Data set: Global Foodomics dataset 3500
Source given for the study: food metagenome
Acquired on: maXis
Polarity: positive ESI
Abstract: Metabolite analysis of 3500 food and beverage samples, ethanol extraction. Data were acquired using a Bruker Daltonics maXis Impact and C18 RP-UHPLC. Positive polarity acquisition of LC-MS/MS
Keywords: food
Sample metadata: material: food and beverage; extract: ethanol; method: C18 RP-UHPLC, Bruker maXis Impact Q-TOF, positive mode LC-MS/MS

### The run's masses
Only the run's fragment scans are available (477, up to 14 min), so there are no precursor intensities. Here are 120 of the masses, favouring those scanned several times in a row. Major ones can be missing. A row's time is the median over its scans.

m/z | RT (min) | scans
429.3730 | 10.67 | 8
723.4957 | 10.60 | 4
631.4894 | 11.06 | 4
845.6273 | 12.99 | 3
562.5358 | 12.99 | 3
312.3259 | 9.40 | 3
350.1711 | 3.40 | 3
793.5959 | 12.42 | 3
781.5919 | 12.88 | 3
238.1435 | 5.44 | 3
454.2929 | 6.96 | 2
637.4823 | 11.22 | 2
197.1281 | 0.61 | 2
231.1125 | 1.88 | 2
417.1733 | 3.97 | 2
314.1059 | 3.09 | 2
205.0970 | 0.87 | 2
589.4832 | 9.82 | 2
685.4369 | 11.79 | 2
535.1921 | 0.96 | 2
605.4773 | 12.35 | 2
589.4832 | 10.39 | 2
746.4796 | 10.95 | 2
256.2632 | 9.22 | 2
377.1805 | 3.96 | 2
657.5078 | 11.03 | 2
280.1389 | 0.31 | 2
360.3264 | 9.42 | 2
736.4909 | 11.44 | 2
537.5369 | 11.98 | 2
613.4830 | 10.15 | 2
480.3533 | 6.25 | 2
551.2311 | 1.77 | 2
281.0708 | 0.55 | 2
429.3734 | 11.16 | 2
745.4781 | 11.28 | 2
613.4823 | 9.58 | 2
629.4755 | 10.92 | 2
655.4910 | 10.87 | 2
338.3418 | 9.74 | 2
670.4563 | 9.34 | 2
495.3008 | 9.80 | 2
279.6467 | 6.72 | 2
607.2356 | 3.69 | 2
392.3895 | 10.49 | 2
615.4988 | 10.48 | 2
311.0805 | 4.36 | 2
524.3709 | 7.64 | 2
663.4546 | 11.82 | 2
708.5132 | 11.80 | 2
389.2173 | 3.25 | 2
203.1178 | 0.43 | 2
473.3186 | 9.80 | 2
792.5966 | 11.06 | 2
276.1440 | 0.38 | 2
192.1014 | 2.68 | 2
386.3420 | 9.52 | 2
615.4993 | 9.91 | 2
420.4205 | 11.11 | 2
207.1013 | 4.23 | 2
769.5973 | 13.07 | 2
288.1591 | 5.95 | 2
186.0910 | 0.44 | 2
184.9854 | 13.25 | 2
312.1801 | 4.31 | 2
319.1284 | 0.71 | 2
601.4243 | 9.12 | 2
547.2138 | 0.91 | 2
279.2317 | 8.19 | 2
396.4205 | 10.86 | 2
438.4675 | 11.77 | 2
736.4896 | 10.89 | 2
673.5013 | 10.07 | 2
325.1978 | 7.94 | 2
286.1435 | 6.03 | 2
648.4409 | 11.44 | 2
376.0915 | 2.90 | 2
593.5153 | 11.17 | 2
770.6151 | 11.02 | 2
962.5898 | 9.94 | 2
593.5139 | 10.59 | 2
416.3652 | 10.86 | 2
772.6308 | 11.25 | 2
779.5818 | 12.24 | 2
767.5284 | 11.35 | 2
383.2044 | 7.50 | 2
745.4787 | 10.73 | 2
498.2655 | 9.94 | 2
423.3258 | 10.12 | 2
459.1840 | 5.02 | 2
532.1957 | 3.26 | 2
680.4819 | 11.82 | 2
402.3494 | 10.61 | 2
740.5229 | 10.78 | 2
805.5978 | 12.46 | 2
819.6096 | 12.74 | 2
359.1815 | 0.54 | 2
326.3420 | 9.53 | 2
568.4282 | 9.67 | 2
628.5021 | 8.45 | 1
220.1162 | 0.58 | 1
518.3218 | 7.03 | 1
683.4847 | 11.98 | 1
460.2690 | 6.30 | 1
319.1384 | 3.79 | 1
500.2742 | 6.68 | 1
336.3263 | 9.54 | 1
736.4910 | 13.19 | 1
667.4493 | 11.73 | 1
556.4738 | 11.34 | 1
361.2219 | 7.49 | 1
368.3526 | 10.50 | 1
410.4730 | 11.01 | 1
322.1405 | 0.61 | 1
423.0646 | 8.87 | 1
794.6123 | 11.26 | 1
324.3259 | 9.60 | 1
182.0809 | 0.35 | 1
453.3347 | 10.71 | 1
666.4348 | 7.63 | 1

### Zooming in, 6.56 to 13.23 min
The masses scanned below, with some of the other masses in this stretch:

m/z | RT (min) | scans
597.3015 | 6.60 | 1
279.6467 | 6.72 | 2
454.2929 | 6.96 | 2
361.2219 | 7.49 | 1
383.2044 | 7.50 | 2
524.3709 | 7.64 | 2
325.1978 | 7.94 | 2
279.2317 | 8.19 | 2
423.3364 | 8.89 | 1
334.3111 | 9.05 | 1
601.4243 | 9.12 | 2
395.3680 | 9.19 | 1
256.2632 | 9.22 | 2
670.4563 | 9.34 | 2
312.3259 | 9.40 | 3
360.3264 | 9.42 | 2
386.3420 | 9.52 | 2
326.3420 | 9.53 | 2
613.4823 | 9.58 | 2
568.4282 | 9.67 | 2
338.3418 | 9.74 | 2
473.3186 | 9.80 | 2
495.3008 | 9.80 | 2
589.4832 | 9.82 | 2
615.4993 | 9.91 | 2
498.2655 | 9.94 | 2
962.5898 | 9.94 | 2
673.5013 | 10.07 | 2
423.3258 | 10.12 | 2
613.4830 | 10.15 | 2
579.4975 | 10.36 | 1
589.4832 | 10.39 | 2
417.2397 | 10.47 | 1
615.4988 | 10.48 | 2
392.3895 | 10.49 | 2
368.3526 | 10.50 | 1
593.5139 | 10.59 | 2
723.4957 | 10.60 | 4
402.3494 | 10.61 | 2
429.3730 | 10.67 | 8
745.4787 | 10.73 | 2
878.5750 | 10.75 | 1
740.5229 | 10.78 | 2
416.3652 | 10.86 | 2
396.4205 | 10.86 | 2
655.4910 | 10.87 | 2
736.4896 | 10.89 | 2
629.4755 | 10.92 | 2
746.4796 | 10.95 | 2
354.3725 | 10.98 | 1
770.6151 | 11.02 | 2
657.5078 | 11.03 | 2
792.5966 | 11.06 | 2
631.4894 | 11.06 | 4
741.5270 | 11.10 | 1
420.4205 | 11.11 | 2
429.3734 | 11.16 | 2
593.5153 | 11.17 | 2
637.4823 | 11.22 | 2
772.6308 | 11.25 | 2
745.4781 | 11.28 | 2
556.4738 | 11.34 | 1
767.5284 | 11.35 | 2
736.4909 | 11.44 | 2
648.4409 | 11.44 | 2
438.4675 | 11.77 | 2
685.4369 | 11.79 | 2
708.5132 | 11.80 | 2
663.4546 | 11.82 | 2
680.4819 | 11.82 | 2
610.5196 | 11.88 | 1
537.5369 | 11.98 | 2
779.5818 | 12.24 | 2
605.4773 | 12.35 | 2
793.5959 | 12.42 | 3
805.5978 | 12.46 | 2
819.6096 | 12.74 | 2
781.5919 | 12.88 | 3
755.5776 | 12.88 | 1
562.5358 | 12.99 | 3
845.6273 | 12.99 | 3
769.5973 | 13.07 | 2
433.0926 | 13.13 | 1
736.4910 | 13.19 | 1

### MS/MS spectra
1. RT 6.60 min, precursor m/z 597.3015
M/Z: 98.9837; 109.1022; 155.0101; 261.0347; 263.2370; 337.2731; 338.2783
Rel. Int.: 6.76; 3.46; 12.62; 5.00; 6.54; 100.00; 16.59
A weak lead: LPI 18:2, C27H49O12P, [M+H]+. (p = 0.66).
Fragment ions:
  98.9837: H4O4P+
  155.0101: C3H8O5P+
  263.2370: C18H31O+
  337.2731: C21H37O3+

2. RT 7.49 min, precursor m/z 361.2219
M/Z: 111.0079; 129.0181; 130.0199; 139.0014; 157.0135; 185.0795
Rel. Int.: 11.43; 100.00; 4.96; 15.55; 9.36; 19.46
Level 2: Tributyl citrate | C18H32O7 | [M+H]+ | CCCCOC(=O)CC(O)(CC(=O)OCCCC)C(=O)OCCCC.
Fragment ions:
  111.0079: C5H3O3+
  129.0181: C5H5O4+
  157.0135: C6H5O5+

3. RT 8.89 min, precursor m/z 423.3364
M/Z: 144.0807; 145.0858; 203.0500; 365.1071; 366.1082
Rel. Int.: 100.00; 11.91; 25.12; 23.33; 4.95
Probably FA 18:2 amide of tryptamine, C28H42N2O, as [M+H]+. (p = 0.82).
Fragment ions:
  144.0807: C10H10N+

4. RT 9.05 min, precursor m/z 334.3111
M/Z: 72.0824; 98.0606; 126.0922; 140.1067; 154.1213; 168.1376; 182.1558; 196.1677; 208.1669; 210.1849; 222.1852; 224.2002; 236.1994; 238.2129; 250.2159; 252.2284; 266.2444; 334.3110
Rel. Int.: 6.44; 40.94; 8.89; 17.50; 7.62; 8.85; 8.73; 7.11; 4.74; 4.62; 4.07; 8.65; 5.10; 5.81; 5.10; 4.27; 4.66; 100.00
The ion is C22H40NO+. (p = 1.00). Likely class: Pyrrolidines.
Fragment ions:
  98.0606: C5H8NO+
  140.1067: C8H14NO+
  168.1376: C10H18NO+
  210.1849: C13H24NO+
  222.1852: C14H24NO+
  224.2002: C14H26NO+
  236.1994: C15H26NO+ loss of C7H14
  250.2159: C16H28NO+ loss of C6H12
  334.3110: C22H40NO+ (precursor)

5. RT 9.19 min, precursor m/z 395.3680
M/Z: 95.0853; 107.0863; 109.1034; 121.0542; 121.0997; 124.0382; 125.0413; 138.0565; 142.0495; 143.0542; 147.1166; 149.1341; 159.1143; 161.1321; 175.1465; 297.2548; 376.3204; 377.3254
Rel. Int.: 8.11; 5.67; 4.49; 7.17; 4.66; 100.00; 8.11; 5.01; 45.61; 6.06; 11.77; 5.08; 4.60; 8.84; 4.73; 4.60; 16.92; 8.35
By mass alone: 161.1321 C12H17+, 147.1166 C11H15+, 142.0495 C6H8NO3+, 95.0853 C7H11+. No confident formula. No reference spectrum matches.

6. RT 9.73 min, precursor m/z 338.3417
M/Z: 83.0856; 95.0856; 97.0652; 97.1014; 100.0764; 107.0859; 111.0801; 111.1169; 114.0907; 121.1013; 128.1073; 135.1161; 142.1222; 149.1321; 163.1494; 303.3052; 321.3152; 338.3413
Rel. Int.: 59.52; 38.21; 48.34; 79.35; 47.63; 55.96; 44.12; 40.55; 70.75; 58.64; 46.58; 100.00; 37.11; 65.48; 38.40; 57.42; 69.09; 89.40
[M+H]+ of FA 22:1 amide, C22H43NO. (p = 0.96).
Fragment ions:
  83.0856: C6H11+
  95.0856: C7H11+
  97.0652: C6H9O+
  97.1014: C7H13+
  100.0764: C5H10NO+
  107.0859: C8H11+
  111.0801: C7H11O+
  111.1169: C8H15+
  114.0907: C6H12NO+
  121.1013: C9H13+
  128.1073: C7H14NO+
  135.1161: C10H15+
  142.1222: C8H16NO+
  149.1321: C11H17+
  303.3052: C22H39+ loss of H2O + NH3
  321.3152: C22H41O+ loss of NH3
  338.3413: C22H44NO+ (precursor)

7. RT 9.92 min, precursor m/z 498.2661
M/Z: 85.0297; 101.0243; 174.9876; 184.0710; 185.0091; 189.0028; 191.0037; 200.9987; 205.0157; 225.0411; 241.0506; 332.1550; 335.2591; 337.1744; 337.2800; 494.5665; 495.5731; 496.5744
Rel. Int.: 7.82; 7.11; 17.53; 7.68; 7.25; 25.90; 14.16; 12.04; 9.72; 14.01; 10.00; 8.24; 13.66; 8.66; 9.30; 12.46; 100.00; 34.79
No confident formula. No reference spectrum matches.

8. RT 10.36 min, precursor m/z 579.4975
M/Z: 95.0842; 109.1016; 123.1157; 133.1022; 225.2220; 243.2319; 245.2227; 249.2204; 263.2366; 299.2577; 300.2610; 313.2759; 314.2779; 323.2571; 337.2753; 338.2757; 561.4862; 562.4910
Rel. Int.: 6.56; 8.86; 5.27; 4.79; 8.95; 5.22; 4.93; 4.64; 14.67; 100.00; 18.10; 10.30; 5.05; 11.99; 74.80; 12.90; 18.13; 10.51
Likely formula C36H66O5 ([M+H]+, ion C36H67O5+). (p = 0.98). Likely class: Glycerolipids.
Fragment ions:
  109.1016: C8H13+
  123.1157: C9H15+
  243.2319: C15H31O2+
  249.2204: C17H29O+
  263.2366: C18H31O+
  299.2577: C18H35O3+
  323.2571: C20H35O3+
  561.4862: C36H65O4+ loss of H2O

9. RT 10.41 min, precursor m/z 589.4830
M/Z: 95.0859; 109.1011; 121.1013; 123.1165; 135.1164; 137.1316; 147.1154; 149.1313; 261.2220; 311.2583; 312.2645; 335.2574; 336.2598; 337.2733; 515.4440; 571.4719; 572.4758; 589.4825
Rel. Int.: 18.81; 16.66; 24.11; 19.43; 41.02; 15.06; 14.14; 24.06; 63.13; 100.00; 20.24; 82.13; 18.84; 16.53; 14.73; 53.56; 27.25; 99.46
The ion is C37H65O5+. (p = 1.00).
Fragment ions:
  95.0859: C7H11+
  109.1011: C8H13+
  121.1013: C9H13+
  123.1165: C9H15+
  135.1164: C10H15+
  137.1316: C10H17+
  149.1313: C11H17+
  261.2220: C18H29O+
  311.2583: C19H35O3+
  335.2574: C21H35O3+
  337.2733: C21H37O3+
  515.4440: C34H59O3+ loss of C3H6O2
  571.4719: C37H63O4+ loss of H2O
  589.4825: C37H65O5+ (precursor)

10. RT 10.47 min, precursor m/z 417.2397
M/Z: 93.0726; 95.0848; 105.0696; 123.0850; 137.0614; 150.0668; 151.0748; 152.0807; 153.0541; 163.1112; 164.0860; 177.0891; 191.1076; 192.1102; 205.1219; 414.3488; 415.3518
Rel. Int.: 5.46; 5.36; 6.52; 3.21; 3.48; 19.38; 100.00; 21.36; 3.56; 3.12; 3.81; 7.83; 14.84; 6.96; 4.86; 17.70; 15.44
By mass alone: 105.0696 C8H9+, 95.0848 C7H11+. No confident formula. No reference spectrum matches.

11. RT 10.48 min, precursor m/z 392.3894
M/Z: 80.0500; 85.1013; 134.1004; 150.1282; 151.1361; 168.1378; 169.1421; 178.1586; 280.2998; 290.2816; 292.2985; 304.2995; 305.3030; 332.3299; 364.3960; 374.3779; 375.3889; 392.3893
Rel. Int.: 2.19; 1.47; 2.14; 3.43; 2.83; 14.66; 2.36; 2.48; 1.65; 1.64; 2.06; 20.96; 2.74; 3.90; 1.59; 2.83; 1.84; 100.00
Likely formula C26H49NO ([M+H]+, ion C26H50NO+). (p = 0.91).
Fragment ions:
  80.0500: C5H6N+
  85.1013: C6H13+
  150.1282: C10H16N+
  168.1378: C10H18NO+
  178.1586: C12H20N+
  280.2998: C19H38N+
  292.2985: C20H38N+
  304.2995: C21H38N+ loss of C5H12O
  332.3299: C23H42N+ loss of C3H8O
  374.3779: C26H48N+ loss of H2O
  392.3893: C26H50NO+ (precursor)

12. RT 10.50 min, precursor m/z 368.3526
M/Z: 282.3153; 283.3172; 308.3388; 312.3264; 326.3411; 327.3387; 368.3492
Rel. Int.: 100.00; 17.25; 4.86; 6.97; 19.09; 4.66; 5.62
The ion is C23H46NO2+. (p = 0.99).
Fragment ions:
  282.3153: C19H40N+ loss of C4H6O2
  312.3264: C20H42NO+ loss of C3H4O
  326.3411: C21H44NO+ loss of C2H2O
  368.3492: C23H46NO2+ (precursor)

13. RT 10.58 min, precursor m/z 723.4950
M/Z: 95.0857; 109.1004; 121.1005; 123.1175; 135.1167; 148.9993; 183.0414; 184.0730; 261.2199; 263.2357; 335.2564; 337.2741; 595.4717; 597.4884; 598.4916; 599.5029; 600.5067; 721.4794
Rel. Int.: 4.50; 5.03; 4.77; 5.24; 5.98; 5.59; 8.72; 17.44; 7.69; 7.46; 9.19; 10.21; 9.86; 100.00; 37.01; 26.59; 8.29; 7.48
Likely formula C41H71O8P ([M+H]+, ion C41H72O8P+). (p = 0.98).
Ranked candidates for C41H71O8P [M+H]+:
  CCC=CCC=CCC=CCCCCCCCC(=O)OC(COC(=O)CCCCCCCC=CCC=CCCCCC)COP(=O)(O)OCC 0.47
  something else 0.53
Fragment ions:
  95.0857: C7H11+
  109.1004: C8H13+
  121.1005: C9H13+
  123.1175: C9H15+
  135.1167: C10H15+
  148.9993: C4H6O4P+
  183.0414: C5H12O5P+
  261.2199: C18H29O+
  263.2357: C18H31O+
  335.2564: C21H35O3+
  337.2741: C21H37O3+
  595.4717: C39H63O4+
  597.4884: C39H65O4+
  599.5029: C39H67O4+

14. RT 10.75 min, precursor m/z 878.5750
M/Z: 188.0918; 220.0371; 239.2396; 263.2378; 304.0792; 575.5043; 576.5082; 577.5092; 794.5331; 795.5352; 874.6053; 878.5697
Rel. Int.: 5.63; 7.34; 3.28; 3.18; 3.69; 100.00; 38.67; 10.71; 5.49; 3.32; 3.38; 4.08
Likely formula C45H84NO13P ([M+H]+, ion C45H85NO13P+). (p = 1.00).
Fragment ions:
  188.0918: C8H14NO4+
  220.0371: C7H11NO5P+
  575.5043: C37H67O4+
  794.5331: C44H77NO9P+
  878.5697: C45H85NO13P+ (precursor)

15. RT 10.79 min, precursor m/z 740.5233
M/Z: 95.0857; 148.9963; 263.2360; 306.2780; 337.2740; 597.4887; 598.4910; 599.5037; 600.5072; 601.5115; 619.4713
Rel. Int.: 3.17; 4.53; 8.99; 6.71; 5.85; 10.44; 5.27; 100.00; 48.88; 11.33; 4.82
[M+H]+ of PE 36:4, C41H74NO8P (rule-based lipid annotation).
Fragment ions:
  263.2360: C18H31O+
  306.2780: C20H36NO+
  337.2740: C21H37O3+
  597.4887: C39H65O4+
  599.5037: C39H67O4+

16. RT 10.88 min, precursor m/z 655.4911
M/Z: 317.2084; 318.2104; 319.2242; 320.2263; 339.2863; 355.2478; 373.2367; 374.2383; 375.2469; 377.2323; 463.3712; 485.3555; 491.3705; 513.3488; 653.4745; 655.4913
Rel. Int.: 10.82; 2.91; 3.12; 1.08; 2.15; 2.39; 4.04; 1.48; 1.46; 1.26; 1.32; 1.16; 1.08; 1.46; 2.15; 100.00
Likely formula C39H68O6 ([M+Na]+, ion C39H68NaO6+). (p = 0.90).
Fragment ions:
  317.2084: C18H30NaO3+
  319.2242: C18H32NaO3+
  339.2863: C19H40NaO3+
  355.2478: C20H35O5+
  373.2367: C23H33O4+
  377.2323: C22H33O5+
  655.4913: C39H68NaO6+ (precursor)

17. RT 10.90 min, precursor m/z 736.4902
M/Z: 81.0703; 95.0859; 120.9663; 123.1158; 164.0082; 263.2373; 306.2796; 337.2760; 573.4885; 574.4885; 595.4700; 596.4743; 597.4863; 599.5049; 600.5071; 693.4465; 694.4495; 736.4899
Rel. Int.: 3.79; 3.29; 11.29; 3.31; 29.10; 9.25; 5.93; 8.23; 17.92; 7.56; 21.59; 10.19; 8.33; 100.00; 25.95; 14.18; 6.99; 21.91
Likely formula C39H72NO8P ([M+Na]+, ion C39H72NNaO8P+). (p = 0.97). Likely class: Glycerophospholipids.
Fragment ions:
  164.0082: C2H8NNaO4P+
  263.2373: C18H31O+
  306.2796: C20H36NO+
  573.4885: C37H65O4+
  693.4465: C37H67NaO8P+ loss of C2H5N
  736.4899: C39H72NNaO8P+ (precursor)

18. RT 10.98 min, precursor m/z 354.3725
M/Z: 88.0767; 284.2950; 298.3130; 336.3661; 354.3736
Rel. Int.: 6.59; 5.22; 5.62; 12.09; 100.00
Best ion formula, uncertain: C23H48NO+.

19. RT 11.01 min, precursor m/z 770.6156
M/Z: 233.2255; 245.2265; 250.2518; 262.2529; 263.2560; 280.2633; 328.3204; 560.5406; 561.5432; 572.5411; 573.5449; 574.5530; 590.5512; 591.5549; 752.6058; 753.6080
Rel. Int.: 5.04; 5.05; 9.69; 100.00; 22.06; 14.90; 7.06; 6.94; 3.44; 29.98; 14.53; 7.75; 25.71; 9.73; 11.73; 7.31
[M+H]+ of HexCer 38:2;O3, C44H83NO9. (p = 0.99).
Fragment ions:
  233.2255: C17H29+
  245.2265: C18H29+
  250.2518: C17H32N+
  262.2529: C18H32N+
  280.2633: C18H34NO+
  328.3204: C20H42NO2+
  560.5406: C37H70NO2+
  572.5411: C38H70NO2+
  574.5530: C38H72NO2+
  590.5512: C38H72NO3+
  752.6058: C44H82NO8+ loss of H2O

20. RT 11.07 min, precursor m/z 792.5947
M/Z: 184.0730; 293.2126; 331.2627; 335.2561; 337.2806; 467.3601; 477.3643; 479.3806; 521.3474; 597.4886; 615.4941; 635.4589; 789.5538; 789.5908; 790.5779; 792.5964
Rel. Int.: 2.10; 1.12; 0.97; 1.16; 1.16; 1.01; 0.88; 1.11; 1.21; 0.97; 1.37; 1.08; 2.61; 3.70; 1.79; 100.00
Appears at about the same time as scan 19, and the two masses fit one molecule, C44H83NO9, as [M+H]+ there and [M+Na]+ here. Going by this scan only: [M+H]+ of PC O-38:6, C46H82NO7P (rule-based lipid annotation). Sum composition; the individual chains are not resolved.
Fragment ions:
  184.0730: C5H15NO4P+
  293.2126: C21H27N+•
  331.2627: C22H35O2+
  335.2561: C21H35O3+
  597.4886: C39H65O4+
  792.5964: C46H83NO7P+ (precursor)

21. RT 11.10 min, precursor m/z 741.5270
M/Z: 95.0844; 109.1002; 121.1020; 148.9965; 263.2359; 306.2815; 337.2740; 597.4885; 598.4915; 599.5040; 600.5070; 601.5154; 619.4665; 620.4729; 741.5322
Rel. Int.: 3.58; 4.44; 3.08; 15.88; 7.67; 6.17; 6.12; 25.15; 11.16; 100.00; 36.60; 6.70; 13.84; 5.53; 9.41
Best ion formula, uncertain: C41H75NO8P+. The selected precursor is its M+1 isotope peak. (p = 0.69)

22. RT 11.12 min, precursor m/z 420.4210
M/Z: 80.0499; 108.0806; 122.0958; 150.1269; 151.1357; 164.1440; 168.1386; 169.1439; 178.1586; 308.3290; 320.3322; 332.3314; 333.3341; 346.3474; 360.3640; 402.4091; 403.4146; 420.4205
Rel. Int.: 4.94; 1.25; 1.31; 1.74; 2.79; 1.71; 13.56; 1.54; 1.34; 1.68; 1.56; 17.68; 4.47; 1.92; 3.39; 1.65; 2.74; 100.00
Formula only (level 4): C28H53NO, [M+H]+.
Fragment ions:
  80.0499: C5H6N+
  108.0806: C7H10N+
  122.0958: C8H12N+
  150.1269: C10H16N+
  164.1440: C11H18N+
  168.1386: C10H18NO+
  178.1586: C12H20N+
  320.3322: C22H42N+
  332.3314: C23H42N+ loss of C5H12O
  346.3474: C24H44N+ loss of C4H10O
  402.4091: C28H52N+ loss of H2O
  420.4205: C28H54NO+ (precursor)

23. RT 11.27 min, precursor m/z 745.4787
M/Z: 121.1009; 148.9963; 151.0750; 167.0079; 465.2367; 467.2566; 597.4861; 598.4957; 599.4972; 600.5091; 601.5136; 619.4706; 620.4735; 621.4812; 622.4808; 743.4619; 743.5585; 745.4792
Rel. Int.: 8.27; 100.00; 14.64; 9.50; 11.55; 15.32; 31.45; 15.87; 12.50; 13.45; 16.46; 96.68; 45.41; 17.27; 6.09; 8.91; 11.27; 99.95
Likely formula C41H71O8P ([M+Na]+, ion C41H71NaO8P+). (p = 0.93).
Fragment ions:
  121.1009: C9H13+
  148.9963: C2H7NaO4P+
  151.0750: C9H11O2+
  167.0079: C2H9NaO5P+
  465.2367: C23H39NaO6P+
  467.2566: C25H40O6P+
  598.4957: C39H66O4+•
  599.4972: C37H68NaO4+
  621.4812: C39H66NaO4+
  745.4792: C41H71NaO8P+ (precursor)

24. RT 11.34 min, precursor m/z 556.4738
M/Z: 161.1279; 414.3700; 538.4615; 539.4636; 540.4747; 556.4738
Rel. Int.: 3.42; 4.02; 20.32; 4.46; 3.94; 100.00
The ion is C36H62NO3+. (p = 0.97).
Fragment ions:
  538.4615: C36H60NO2+ loss of H2O
  556.4738: C36H62NO3+ (precursor)

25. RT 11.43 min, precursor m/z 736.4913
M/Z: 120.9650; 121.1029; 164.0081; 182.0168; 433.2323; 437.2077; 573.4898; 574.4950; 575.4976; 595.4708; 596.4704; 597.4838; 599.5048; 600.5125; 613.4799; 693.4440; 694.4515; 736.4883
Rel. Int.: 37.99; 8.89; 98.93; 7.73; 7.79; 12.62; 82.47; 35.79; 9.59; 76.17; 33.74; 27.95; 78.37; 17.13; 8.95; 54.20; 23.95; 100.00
Likely formula C39H72NO8P ([M+Na]+, ion C39H72NNaO8P+). (p = 0.99).
Fragment ions:
  164.0081: C2H8NNaO4P+
  437.2077: C21H35NaO6P+
  600.5125: C35H71NO4P+
  693.4440: C37H67NaO8P+ loss of C2H5N
  694.4515: C37H68NaO8P+•
  736.4883: C39H72NNaO8P+ (precursor)

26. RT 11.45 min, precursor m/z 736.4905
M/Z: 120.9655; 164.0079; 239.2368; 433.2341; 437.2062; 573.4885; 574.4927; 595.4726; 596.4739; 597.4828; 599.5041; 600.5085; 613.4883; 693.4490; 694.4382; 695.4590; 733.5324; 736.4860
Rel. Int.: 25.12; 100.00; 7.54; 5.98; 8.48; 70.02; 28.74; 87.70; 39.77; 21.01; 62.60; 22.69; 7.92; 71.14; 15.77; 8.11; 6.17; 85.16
Likely formula C39H72NO8P ([M+Na]+, ion C39H72NNaO8P+). (p = 0.98).
Fragment ions:
  164.0079: C2H8NNaO4P+
  239.2368: C16H31O+
  433.2341: C21H38O7P+
  437.2062: C21H35NaO6P+
  573.4885: C37H65O4+
  595.4726: C35H66NO4P+•
  694.4382: C36H66NNaO8P+ loss of C3H6
  695.4590: C37H69NaO8P+ loss of C2H3N
  736.4860: C39H72NNaO8P+ (precursor)

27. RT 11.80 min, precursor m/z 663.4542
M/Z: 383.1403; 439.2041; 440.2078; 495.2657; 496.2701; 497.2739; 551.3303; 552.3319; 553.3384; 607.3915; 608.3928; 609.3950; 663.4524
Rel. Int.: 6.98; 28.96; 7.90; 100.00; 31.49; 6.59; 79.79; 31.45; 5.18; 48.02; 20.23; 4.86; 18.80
Putatively Tris(2,4-di-tert-butylphenyl)phosphate (C42H63O4P, [M+H]+): CC(C)(C)c1ccc(OP(=O)(Oc2ccc(C(C)(C)C)cc2C(C)(C)C)Oc2ccc(C(C)(C)C)cc2C(C)(C)C)c(C(C)(C)C)c1.
Fragment ions:
  383.1403: C22H24O4P+
  439.2041: C26H32O4P+
  495.2657: C30H40O4P+
  551.3303: C34H48O4P+
  607.3915: C38H56O4P+ loss of C4H8
  663.4524: C42H64O4P+ (precursor)

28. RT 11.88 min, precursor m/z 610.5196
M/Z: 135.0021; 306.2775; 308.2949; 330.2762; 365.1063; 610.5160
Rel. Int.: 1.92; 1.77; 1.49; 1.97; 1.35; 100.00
Best ion formula, uncertain: C38H69NNaO3+. This ion alone may not settle the call. (p = 0.68).
Fragment ions:
  308.2949: C20H38NO+
  330.2762: C20H37NNaO+
  610.5160: C38H69NNaO3+ (precursor)

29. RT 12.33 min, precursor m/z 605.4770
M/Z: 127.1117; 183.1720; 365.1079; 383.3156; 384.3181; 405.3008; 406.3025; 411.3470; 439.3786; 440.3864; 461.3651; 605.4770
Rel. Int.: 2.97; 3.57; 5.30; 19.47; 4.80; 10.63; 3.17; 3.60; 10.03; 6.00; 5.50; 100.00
Likely formula C35H66O6 ([M+Na]+, ion C35H66NaO6+). (p = 0.99).
Fragment ions:
  127.1117: C8H15O+
  383.3156: C23H43O4+
  411.3470: C25H47O4+
  439.3786: C27H51O4+
  605.4770: C35H66NaO6+ (precursor)

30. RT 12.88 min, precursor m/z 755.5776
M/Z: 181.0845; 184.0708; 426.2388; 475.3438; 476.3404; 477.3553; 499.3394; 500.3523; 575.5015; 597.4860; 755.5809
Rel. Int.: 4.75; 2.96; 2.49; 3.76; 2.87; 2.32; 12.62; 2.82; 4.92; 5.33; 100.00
Best ion formula, uncertain: C45H80NaO7+.
Fragment ions:
  499.3394: C29H48NaO5+
  755.5809: C45H80NaO7+ (precursor)

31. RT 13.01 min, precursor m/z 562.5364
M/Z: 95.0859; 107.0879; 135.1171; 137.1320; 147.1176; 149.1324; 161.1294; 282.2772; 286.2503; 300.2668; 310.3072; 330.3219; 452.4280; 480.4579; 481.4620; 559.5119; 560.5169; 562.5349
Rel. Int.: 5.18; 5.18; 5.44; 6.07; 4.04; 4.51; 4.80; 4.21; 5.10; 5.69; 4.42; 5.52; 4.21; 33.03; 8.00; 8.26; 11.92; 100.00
Tentative formulas, best first: C40H68N+, score 0.63. Top candidate: [M+H]+ of C40H67N. If C40H68N+: fragment formulas: 480.4579 C34H58N+, 300.2668 C21H34N+, 149.1324 C11H17+, 137.1320 C10H17+, 135.1171 C10H15+, 95.0859 C7H11+. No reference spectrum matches.

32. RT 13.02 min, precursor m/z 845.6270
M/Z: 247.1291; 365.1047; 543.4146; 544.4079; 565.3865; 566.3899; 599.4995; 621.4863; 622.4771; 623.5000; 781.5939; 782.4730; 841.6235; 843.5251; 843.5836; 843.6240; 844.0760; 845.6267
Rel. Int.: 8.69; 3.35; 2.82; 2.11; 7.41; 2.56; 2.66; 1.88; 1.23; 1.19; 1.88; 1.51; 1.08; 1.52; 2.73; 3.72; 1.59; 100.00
Best ion formula, uncertain: C52H86NaO7+. A better scan would help confirm this. (p = 0.72).
Fragment ions:
  247.1291: C13H20NaO3+
  543.4146: C36H56NaO2+
  544.4079: C32H57NaO5+•
  845.6267: C52H86NaO7+ (precursor)

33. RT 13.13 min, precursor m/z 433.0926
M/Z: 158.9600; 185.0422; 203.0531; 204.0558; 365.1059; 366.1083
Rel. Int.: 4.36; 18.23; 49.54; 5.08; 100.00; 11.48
Tentative formulas, best first: C19H22NaO8S+, score 0.35. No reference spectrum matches.

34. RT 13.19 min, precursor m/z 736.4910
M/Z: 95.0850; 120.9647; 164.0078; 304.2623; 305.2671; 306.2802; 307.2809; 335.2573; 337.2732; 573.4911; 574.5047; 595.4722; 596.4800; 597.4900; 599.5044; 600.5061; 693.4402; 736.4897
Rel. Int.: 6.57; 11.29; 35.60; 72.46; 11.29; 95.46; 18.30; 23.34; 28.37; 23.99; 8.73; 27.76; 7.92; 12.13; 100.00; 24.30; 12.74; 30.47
Likely formula C39H72NO8P ([M+Na]+, ion C39H72NNaO8P+). (p = 0.91).
Fragment ions:
  95.0850: C7H11+
  164.0078: C2H8NNaO4P+
  304.2623: C20H34NO+
  335.2573: C21H35O3+
  337.2732: C21H37O3+
  595.4722: C35H66NO4P+•
  596.4800: C35H67NO4P+
  736.4897: C39H72NNaO8P+ (precursor)

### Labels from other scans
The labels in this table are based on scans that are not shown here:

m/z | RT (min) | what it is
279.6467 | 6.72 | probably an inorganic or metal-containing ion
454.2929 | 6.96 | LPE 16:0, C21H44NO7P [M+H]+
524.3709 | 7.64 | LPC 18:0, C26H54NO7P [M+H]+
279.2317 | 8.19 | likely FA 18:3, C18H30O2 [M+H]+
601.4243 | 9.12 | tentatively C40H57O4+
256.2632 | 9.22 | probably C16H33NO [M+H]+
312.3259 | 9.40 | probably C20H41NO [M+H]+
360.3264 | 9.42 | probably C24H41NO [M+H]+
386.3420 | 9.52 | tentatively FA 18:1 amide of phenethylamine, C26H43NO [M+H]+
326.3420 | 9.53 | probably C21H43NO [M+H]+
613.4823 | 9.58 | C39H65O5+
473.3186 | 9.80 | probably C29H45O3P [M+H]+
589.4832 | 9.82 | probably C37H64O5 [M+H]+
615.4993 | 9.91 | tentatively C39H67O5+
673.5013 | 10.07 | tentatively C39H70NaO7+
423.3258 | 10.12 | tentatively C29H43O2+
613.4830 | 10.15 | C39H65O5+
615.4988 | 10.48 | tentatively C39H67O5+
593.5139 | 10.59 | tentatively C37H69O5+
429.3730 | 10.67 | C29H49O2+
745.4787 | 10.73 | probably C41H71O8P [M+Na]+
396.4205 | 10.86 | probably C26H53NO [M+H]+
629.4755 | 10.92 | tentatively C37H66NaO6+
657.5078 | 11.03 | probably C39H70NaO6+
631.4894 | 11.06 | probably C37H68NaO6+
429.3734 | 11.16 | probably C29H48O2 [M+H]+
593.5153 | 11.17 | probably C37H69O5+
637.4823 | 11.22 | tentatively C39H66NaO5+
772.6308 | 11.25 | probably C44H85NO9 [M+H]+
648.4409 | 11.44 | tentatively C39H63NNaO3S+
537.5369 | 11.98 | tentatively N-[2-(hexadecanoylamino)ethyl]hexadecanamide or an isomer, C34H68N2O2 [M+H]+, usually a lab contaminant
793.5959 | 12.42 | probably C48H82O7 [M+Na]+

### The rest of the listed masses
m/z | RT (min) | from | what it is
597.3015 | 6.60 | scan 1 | tentatively LPI 18:2, C27H49O12P [M+H]+
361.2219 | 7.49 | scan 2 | putatively Tributyl citrate, C18H32O7 [M+H]+, usually a lab contaminant
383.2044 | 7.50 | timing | probably [M+Na]+ of the molecule that gives 361.2219 (putatively Tributyl citrate), usually a lab contaminant
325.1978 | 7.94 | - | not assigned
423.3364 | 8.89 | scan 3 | likely FA 18:2 amide of tryptamine, C28H42N2O [M+H]+
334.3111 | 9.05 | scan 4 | C22H40NO+
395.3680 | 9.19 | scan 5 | not assigned
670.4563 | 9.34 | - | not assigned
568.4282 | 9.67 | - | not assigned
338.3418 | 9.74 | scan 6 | FA 22:1 amide, C22H43NO [M+H]+, usually a lab contaminant
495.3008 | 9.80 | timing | probably [M+Na]+ of the molecule that gives 473.3186 (C29H45O3P)
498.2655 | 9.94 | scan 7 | not assigned
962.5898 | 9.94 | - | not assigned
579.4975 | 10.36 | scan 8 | probably C36H66O5 [M+H]+
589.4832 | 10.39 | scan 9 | C37H65O5+
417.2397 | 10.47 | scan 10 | not assigned
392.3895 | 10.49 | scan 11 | probably C26H49NO [M+H]+
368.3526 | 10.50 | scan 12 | C23H46NO2+
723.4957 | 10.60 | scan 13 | probably C41H71O8P [M+H]+
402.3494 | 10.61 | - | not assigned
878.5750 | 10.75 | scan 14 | probably C45H84NO13P [M+H]+
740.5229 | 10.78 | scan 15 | PE 36:4, C41H74NO8P [M+H]+
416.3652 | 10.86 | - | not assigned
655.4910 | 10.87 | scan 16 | probably C39H68O6 [M+Na]+
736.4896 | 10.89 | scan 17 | probably C39H72NO8P [M+Na]+
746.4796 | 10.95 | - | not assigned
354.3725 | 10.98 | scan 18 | tentatively C23H48NO+
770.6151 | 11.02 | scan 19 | HexCer 38:2;O3, C44H83NO9 [M+H]+
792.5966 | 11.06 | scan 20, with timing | PC O-38:6, C46H82NO7P [M+H]+, though it may just be [M+Na]+ of the molecule that gives 770.6151 (HexCer 38:2;O3)
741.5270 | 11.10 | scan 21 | perhaps an isotope peak of C41H75NO8P+
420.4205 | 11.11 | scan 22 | probably C28H53NO [M+H]+
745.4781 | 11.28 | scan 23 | probably C41H71O8P [M+Na]+
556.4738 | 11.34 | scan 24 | C36H62NO3+
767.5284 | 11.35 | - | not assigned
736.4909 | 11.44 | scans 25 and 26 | probably C39H72NO8P [M+Na]+
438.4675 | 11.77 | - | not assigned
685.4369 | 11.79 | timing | probably [M+Na]+ of the molecule that gives 663.4546 (putatively Tris(2,4-di-tert-butylphenyl)phosphate), usually a lab contaminant
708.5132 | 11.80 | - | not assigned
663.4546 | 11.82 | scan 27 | putatively Tris(2,4-di-tert-butylphenyl)phosphate, C42H63O4P [M+H]+, usually a lab contaminant
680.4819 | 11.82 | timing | probably [M+NH4]+ of the molecule that gives 663.4546 (putatively Tris(2,4-di-tert-butylphenyl)phosphate), usually a lab contaminant
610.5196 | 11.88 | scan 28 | tentatively C38H69NNaO3+
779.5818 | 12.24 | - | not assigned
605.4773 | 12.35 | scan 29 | probably C35H66O6 [M+Na]+
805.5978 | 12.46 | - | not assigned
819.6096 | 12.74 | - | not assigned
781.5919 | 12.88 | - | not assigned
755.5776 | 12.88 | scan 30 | tentatively C45H80NaO7+
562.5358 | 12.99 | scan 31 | not assigned
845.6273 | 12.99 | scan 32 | tentatively C52H86NaO7+
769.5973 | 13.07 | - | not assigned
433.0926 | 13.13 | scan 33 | not assigned
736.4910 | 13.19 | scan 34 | probably C39H72NO8P [M+Na]+

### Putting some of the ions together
- At 7.49 min, 2 masses probably come from one molecule, putatively Tributyl citrate (C18H32O7), usually a lab contaminant: 361.2219 [M+H]+ and 383.2044 [M+Na]+.
- At 9.80 min, 2 masses probably come from one molecule, C29H45O3P: 473.3186 [M+H]+ and 495.3008 [M+Na]+.
- At 11.82 min, 3 masses probably come from one molecule, putatively Tris(2,4-di-tert-butylphenyl)phosphate (C42H63O4P), usually a lab contaminant: 663.4546 [M+H]+, 685.4369 [M+Na]+ and 680.4819 [M+NH4]+.